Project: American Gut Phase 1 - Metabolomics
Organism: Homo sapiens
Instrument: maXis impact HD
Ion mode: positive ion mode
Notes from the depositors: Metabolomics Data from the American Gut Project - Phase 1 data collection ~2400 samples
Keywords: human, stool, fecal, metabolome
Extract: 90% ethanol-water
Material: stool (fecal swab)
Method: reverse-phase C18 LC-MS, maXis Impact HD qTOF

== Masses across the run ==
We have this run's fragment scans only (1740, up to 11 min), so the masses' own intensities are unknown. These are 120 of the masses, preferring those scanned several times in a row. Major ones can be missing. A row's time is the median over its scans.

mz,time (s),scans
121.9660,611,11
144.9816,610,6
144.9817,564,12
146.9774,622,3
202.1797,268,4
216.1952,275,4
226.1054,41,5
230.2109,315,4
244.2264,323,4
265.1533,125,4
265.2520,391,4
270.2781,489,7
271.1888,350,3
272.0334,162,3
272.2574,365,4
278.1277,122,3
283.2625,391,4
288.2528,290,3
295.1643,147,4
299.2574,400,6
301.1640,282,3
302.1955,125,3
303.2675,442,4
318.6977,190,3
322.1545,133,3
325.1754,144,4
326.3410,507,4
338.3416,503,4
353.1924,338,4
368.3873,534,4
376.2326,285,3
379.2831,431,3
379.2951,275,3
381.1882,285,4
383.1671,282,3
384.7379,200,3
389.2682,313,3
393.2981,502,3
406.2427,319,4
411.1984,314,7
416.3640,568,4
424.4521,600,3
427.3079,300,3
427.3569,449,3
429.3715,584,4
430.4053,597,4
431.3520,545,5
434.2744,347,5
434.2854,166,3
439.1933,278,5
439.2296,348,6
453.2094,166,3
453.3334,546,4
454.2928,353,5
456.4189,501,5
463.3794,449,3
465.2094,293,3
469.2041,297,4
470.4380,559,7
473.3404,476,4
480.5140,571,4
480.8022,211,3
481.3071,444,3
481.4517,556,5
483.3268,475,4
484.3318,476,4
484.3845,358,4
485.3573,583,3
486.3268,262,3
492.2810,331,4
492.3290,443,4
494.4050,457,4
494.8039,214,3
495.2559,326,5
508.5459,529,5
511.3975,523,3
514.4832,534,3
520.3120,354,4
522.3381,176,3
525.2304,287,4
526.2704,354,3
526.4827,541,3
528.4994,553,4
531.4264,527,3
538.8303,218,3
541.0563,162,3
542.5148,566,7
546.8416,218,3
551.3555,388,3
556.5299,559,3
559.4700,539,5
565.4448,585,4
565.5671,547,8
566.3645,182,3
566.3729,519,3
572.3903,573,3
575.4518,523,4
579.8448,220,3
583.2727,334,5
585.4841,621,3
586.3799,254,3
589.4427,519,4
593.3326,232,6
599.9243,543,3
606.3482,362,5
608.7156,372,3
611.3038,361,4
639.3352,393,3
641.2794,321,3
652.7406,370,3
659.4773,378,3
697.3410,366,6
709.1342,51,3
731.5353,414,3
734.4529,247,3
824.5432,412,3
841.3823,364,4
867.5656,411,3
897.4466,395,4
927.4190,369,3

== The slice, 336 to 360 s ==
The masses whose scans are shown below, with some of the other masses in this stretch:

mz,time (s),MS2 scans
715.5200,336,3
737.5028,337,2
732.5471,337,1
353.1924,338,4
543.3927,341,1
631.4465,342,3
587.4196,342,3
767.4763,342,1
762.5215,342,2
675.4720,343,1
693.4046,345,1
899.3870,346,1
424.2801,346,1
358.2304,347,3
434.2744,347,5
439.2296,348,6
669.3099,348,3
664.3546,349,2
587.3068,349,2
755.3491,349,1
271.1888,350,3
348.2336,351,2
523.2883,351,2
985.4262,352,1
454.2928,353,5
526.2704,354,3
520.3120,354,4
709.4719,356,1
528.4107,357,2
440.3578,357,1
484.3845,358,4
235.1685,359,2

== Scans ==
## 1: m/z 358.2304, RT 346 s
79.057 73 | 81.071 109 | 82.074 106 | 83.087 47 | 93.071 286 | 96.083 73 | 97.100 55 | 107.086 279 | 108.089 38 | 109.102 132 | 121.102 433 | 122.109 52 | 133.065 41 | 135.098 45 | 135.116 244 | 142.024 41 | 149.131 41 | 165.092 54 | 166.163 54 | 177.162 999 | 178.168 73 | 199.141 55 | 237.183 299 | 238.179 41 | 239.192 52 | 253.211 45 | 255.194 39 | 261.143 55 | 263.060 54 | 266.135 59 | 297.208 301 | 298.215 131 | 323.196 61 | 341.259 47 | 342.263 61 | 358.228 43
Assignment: Low-mass fragments fit 135.116 C10H15+, 121.102 C9H13+, 109.102 C8H13+, 107.086 C8H11+.

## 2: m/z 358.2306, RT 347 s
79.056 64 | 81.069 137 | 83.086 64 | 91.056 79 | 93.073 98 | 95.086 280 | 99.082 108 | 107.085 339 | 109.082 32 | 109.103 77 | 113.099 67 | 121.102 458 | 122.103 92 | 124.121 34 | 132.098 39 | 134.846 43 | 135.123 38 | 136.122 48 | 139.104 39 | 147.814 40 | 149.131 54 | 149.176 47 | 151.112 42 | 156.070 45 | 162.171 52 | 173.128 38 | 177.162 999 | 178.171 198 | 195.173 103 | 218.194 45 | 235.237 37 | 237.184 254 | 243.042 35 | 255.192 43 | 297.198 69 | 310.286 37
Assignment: Low-mass fragments fit 162.171 C6H20N5+, 107.085 C8H11+, 95.086 C7H11+, 83.086 C6H11+, 81.069 C6H9+.

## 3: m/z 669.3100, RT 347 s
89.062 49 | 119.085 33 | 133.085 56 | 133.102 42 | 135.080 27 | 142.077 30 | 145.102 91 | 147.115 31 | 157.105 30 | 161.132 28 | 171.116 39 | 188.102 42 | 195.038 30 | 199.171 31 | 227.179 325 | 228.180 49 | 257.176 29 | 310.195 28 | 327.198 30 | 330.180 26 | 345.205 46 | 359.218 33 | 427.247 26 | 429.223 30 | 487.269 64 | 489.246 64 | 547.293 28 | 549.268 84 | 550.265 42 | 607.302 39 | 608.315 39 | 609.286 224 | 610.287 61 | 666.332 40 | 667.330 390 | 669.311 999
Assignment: Ion formula probably C31H50NaO14+. Confidence 0.71.
Assigned peaks:
119.085 C9H11+
135.080 C9H11O+
161.132 C12H17+
171.116 C13H15+
227.179 C17H23+
359.218 C20H32NaO4+
429.223 C23H34NaO6+
487.269 C28H39O7+
489.246 C25H38NaO8+
547.293 C23H47O14+
608.315 C30H49NaO11+•
609.286 C29H46NaO12+ (loss of C2H4O2)
669.311 precursor

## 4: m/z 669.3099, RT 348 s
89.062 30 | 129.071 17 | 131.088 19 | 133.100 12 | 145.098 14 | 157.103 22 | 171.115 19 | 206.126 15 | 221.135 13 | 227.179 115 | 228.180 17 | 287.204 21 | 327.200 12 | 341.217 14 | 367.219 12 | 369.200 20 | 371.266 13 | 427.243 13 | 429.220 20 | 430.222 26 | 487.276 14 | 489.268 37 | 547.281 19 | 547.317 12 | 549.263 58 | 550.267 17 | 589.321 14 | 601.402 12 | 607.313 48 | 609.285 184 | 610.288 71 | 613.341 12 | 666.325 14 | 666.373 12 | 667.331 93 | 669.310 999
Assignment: Ion formula probably C31H50NaO14+. This scan alone may not settle the call. Confidence 0.81.
Assigned peaks:
227.179 C17H23+
327.200 C14H31O8+
341.217 C15H33O8+
427.243 C24H36NaO5+
487.276 C21H43O12+
549.263 C27H42NaO10+
609.285 C29H46NaO12+ (loss of C2H4O2)
669.310 precursor

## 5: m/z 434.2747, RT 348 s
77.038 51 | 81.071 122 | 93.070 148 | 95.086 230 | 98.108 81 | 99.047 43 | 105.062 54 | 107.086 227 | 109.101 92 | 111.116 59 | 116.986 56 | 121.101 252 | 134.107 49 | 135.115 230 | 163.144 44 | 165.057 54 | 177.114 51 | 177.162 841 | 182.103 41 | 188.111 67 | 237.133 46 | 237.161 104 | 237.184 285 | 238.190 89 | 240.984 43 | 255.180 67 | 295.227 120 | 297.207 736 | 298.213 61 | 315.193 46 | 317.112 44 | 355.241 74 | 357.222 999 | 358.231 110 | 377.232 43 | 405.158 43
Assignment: Ion C21H40NO8+, likely [M+NH4]+ of C21H36O8; structure open. Confidence 0.96. Likely class: Carboxylic acids and derivatives.
Assigned peaks:
77.038 C6H5+
81.071 C6H9+
93.070 C7H9+
95.086 C7H11+
109.101 C8H13+
111.116 C8H15+
121.101 C9H13+
177.162 C13H21+
182.103 C6H16NO5+
237.133 C10H21O6+
237.184 C15H25O2+
295.227 C18H31O3+
297.207 C17H29O4+
315.193 C20H27O3+
Chance of each structure for C21H36O8 [M+NH4]+:
[7-acetyloxy-4,4-bis(3-acetyloxypropyl)heptyl] acetate, CC(=O)OCCCC(CCCOC(C)=O)(CCCOC(C)=O)CCCOC(C)=O 0.07
[(2S,3S,4R)-2,3,4-triacetyloxytridecyl] acetate, CCCCCCCCCC(OC(C)=O)C(OC(C)=O)C(COC(C)=O)OC(C)=O 0.05
none of these 0.88

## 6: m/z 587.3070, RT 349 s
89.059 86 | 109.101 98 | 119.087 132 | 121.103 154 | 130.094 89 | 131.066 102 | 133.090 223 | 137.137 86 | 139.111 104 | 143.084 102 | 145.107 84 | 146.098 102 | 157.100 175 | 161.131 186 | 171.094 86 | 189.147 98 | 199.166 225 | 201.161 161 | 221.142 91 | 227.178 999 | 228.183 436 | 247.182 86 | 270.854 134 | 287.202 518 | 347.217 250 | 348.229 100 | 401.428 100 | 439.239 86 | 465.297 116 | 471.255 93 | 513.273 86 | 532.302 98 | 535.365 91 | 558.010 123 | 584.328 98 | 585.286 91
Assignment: Ion formula probably C29H47O12+. This scan alone may not settle the call.

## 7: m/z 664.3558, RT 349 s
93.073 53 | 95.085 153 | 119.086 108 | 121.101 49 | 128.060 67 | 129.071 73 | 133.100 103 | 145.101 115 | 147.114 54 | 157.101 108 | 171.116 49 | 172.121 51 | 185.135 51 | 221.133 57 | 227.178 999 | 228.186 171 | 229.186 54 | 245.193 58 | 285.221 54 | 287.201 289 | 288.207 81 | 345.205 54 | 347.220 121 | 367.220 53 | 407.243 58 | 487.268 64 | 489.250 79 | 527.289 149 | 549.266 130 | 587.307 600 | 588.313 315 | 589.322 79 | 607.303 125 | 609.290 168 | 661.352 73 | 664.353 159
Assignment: Ion formula probably C31H54NO14+. This ion alone may not settle the call. Confidence 0.69.
Assigned peaks:
95.085 C7H11+
121.101 C9H13+
145.101 C11H13+
157.101 C12H13+
171.116 C13H15+
221.133 C17H17+
227.178 C17H23+
228.186 C17H24+•
285.221 C20H29O+
287.201 C19H27O2+
345.205 C21H29O4+
347.220 C21H31O4+
407.243 C23H35O6+
487.268 C28H39O7+
489.250 C20H41O13+
527.289 C30H41NO7+•
549.266 C29H41O10+
587.307 C29H47O12+ (loss of C2H7NO2)
588.313 C29H48O12+•
589.322 C29H49O12+ (loss of C2H5NO2)
664.353 precursor

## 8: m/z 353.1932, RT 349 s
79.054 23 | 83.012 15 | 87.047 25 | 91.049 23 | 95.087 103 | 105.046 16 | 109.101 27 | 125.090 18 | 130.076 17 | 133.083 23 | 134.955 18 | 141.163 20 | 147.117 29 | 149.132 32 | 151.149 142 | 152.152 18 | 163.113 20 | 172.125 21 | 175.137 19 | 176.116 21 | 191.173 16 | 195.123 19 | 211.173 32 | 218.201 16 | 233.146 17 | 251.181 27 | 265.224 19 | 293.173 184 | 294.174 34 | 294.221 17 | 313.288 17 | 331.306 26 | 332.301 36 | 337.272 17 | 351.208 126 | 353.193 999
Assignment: Ion formula probably C17H30NaO6+. Confidence 0.72.
Assigned peaks:
79.054 C6H7+
83.012 C4H3O2+
109.101 C8H13+
141.163 C10H21+
147.117 C11H15+
149.132 C11H17+
151.149 C11H19+
172.125 C13H16+•
195.123 C8H19O5+
353.193 precursor

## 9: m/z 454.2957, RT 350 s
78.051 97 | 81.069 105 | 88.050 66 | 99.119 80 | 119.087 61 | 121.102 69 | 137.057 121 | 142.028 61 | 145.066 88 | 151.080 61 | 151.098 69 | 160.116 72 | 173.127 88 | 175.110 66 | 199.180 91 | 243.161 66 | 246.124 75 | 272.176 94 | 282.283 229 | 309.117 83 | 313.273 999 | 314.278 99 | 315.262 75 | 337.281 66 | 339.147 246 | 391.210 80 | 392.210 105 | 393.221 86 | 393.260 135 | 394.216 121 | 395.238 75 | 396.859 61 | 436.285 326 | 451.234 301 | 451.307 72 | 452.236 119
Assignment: Ion formula probably C28H40NO4+.

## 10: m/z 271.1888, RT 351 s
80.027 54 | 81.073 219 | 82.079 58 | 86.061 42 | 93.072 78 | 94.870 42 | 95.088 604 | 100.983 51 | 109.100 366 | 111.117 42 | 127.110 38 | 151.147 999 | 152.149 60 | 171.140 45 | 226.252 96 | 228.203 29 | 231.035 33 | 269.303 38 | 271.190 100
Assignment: Ion formula probably C15H27O4+. This scan alone may not settle the call. Much of the strong signal is not assigned to this ion.

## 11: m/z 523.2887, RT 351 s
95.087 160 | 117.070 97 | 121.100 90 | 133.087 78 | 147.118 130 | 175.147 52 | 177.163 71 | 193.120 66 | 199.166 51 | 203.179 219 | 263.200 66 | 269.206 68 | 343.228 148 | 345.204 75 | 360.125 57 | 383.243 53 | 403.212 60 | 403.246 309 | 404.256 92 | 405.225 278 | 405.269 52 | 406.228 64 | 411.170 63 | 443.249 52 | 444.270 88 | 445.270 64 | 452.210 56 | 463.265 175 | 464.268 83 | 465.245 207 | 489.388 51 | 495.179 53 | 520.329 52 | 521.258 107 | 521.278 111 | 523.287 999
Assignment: Ion formula probably C26H44NaO9+. This scan alone may not settle the call. Confidence 0.81.
Assigned peaks:
117.070 C9H9+
175.147 C13H19+
177.163 C13H21+
193.120 C10H18NaO2+
203.179 C15H23+
263.200 C17H27O2+
345.204 C19H30NaO4+
383.243 C21H35O6+
403.212 C23H31O6+
404.256 C24H36O5+•
463.265 C24H40NaO7+ (loss of C2H4O2)
523.287 precursor

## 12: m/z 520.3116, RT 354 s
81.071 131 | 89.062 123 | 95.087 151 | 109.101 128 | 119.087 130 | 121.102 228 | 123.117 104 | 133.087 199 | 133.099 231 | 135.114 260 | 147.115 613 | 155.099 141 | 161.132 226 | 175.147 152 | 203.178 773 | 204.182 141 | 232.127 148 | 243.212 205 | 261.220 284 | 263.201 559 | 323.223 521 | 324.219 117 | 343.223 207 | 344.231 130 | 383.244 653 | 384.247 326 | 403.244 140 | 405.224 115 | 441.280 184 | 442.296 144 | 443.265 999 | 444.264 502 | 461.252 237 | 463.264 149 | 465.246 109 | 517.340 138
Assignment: The ion is C25H46NO10+. This scan alone may not settle the call. Confidence 0.94.
Assigned peaks:
109.101 C8H13+
123.117 C9H15+
161.132 C12H17+
175.147 C13H19+
203.178 C15H23+
243.212 C18H27+
261.220 C18H29O+
263.201 C17H27O2+
323.223 C19H31O4+
405.224 C23H33O6+
443.265 C23H39O8+ (loss of C2H7NO2)

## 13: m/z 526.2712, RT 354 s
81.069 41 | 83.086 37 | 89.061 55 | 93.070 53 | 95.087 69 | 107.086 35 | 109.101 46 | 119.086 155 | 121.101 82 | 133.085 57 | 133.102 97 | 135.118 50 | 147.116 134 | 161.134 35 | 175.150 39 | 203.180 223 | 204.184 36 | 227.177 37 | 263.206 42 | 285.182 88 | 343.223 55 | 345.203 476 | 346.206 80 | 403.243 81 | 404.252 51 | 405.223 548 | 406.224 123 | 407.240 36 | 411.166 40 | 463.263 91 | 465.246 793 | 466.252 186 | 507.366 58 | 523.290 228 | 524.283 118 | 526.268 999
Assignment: Low-mass fragments fit 147.116 C11H15+, 121.101 C9H13+, 119.086 C9H11+, 109.101 C8H13+, 93.070 C7H9+.

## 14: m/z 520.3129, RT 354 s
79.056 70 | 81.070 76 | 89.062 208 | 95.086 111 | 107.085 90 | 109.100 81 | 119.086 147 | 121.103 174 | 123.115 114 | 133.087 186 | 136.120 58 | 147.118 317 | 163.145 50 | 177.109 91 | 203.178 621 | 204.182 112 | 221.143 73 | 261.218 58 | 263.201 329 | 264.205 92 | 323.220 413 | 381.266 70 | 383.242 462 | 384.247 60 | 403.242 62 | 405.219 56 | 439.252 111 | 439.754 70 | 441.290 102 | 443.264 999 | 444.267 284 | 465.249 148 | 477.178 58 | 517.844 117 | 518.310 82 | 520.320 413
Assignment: Ion formula probably C25H46NO10+. This scan alone may not settle the call. Confidence 0.88.
Assigned peaks:
81.070 C6H9+
95.086 C7H11+
107.085 C8H11+
119.086 C9H11+
147.118 C11H15+
203.178 C15H23+
263.201 C17H27O2+
323.220 C19H31O4+
383.242 C21H35O6+
439.252 C20H39O10+ (loss of C5H7N)
443.264 C23H39O8+ (loss of C2H7NO2)

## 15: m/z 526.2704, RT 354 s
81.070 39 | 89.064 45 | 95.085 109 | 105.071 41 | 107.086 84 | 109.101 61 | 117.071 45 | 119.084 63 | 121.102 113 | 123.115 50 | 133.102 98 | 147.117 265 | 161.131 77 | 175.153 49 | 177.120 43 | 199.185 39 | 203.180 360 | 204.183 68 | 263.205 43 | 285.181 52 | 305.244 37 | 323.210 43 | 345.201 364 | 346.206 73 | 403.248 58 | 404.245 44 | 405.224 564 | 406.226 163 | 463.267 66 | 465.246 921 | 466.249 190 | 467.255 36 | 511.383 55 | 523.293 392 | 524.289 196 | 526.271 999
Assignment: Low-mass fragments fit 147.117 C11H15+, 109.101 C8H13+, 107.086 C8H11+, 95.085 C7H11+.

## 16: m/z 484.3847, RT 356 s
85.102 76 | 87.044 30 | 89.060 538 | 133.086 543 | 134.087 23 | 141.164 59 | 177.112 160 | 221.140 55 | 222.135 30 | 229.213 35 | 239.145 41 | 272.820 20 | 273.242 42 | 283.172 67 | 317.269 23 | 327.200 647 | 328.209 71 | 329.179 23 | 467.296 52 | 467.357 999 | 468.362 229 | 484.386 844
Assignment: [M+NH4]+ of C24H50O8; a weak lead is CCCCCCCCCCOCCOCCOCCOCCOCCOCCOCCO or something close to it. Confidence 0.57. Likely class: Organooxygen compounds.
Assigned peaks:
85.102 C6H13+
89.060 C4H9O2+
141.164 C10H21+
177.112 C8H17O4+
327.200 C14H31O8+
467.357 C24H51O8+ (loss of NH3)
484.386 precursor

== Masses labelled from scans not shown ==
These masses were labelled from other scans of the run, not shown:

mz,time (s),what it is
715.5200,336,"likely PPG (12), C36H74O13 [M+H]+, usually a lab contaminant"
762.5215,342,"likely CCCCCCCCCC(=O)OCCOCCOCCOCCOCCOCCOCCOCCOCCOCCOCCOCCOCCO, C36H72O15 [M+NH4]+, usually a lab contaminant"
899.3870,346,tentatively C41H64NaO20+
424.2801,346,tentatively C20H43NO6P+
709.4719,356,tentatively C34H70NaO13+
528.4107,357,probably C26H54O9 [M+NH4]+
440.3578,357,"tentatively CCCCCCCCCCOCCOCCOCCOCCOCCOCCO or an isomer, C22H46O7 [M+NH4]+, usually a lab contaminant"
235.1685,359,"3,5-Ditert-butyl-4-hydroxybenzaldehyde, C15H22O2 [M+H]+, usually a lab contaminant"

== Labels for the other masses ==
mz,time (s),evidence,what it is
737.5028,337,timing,"probably [M+Na]+ of the molecule that gives 715.5200 (likely PPG (12)), usually a lab contaminant"
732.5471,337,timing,"probably [M+NH4]+ of the molecule that gives 715.5200 (likely PPG (12)), usually a lab contaminant"
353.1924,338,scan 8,tentatively C17H30NaO6+
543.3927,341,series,"likely an ethoxylated polymer, one of a series 44.026 Da apart in neutral mass"
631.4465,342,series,"likely an ethoxylated polymer, one of a series 44.026 Da apart in neutral mass"
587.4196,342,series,"likely an ethoxylated polymer, one of a series 44.026 Da apart in neutral mass"
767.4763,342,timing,"probably [M+Na]+ of the molecule that gives 762.5215 (C36H72O15), usually a lab contaminant"
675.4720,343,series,"likely an ethoxylated polymer, one of a series 44.026 Da apart in neutral mass"
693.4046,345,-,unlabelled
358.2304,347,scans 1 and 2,unlabelled
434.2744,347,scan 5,probably C21H36O8 [M+NH4]+
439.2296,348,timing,probably [M+Na]+ of the molecule that gives 434.2744 (C21H36O8)
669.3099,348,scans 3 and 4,tentatively C31H50NaO14+
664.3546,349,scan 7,tentatively C31H54NO14+
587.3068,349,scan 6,tentatively C29H47O12+
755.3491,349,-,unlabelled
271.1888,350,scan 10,tentatively C15H27O4+ (the spectrum may be mixed)
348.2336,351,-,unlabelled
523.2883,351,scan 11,tentatively C26H44NaO9+
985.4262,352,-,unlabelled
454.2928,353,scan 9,tentatively C28H40NO4+
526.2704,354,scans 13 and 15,unlabelled
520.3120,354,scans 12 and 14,probably C25H46NO10+
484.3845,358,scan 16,"tentatively CCCCCCCCCCOCCOCCOCCOCCOCCOCCOCCO or an isomer, C24H50O8 [M+NH4]+, usually a lab contaminant"

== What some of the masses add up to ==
- At 336 s, 3 masses probably come from one molecule, likely PPG (12) (C36H74O13), usually a lab contaminant: 715.5200 [M+H]+, 737.5028 [M+Na]+ and 732.5471 [M+NH4]+.
- At 342 s, 2 masses probably come from one molecule, likely CCCCCCCCCC(=O)OCCOCCOCCOCCOCCOCCOCCOCCOCCOCCOCCOCCOCCO (C36H72O15), usually a lab contaminant: 762.5215 [M+NH4]+ and 767.4763 [M+Na]+.
- At 347 s, 2 masses probably come from one molecule, C21H36O8: 434.2744 [M+NH4]+ and 439.2296 [M+Na]+.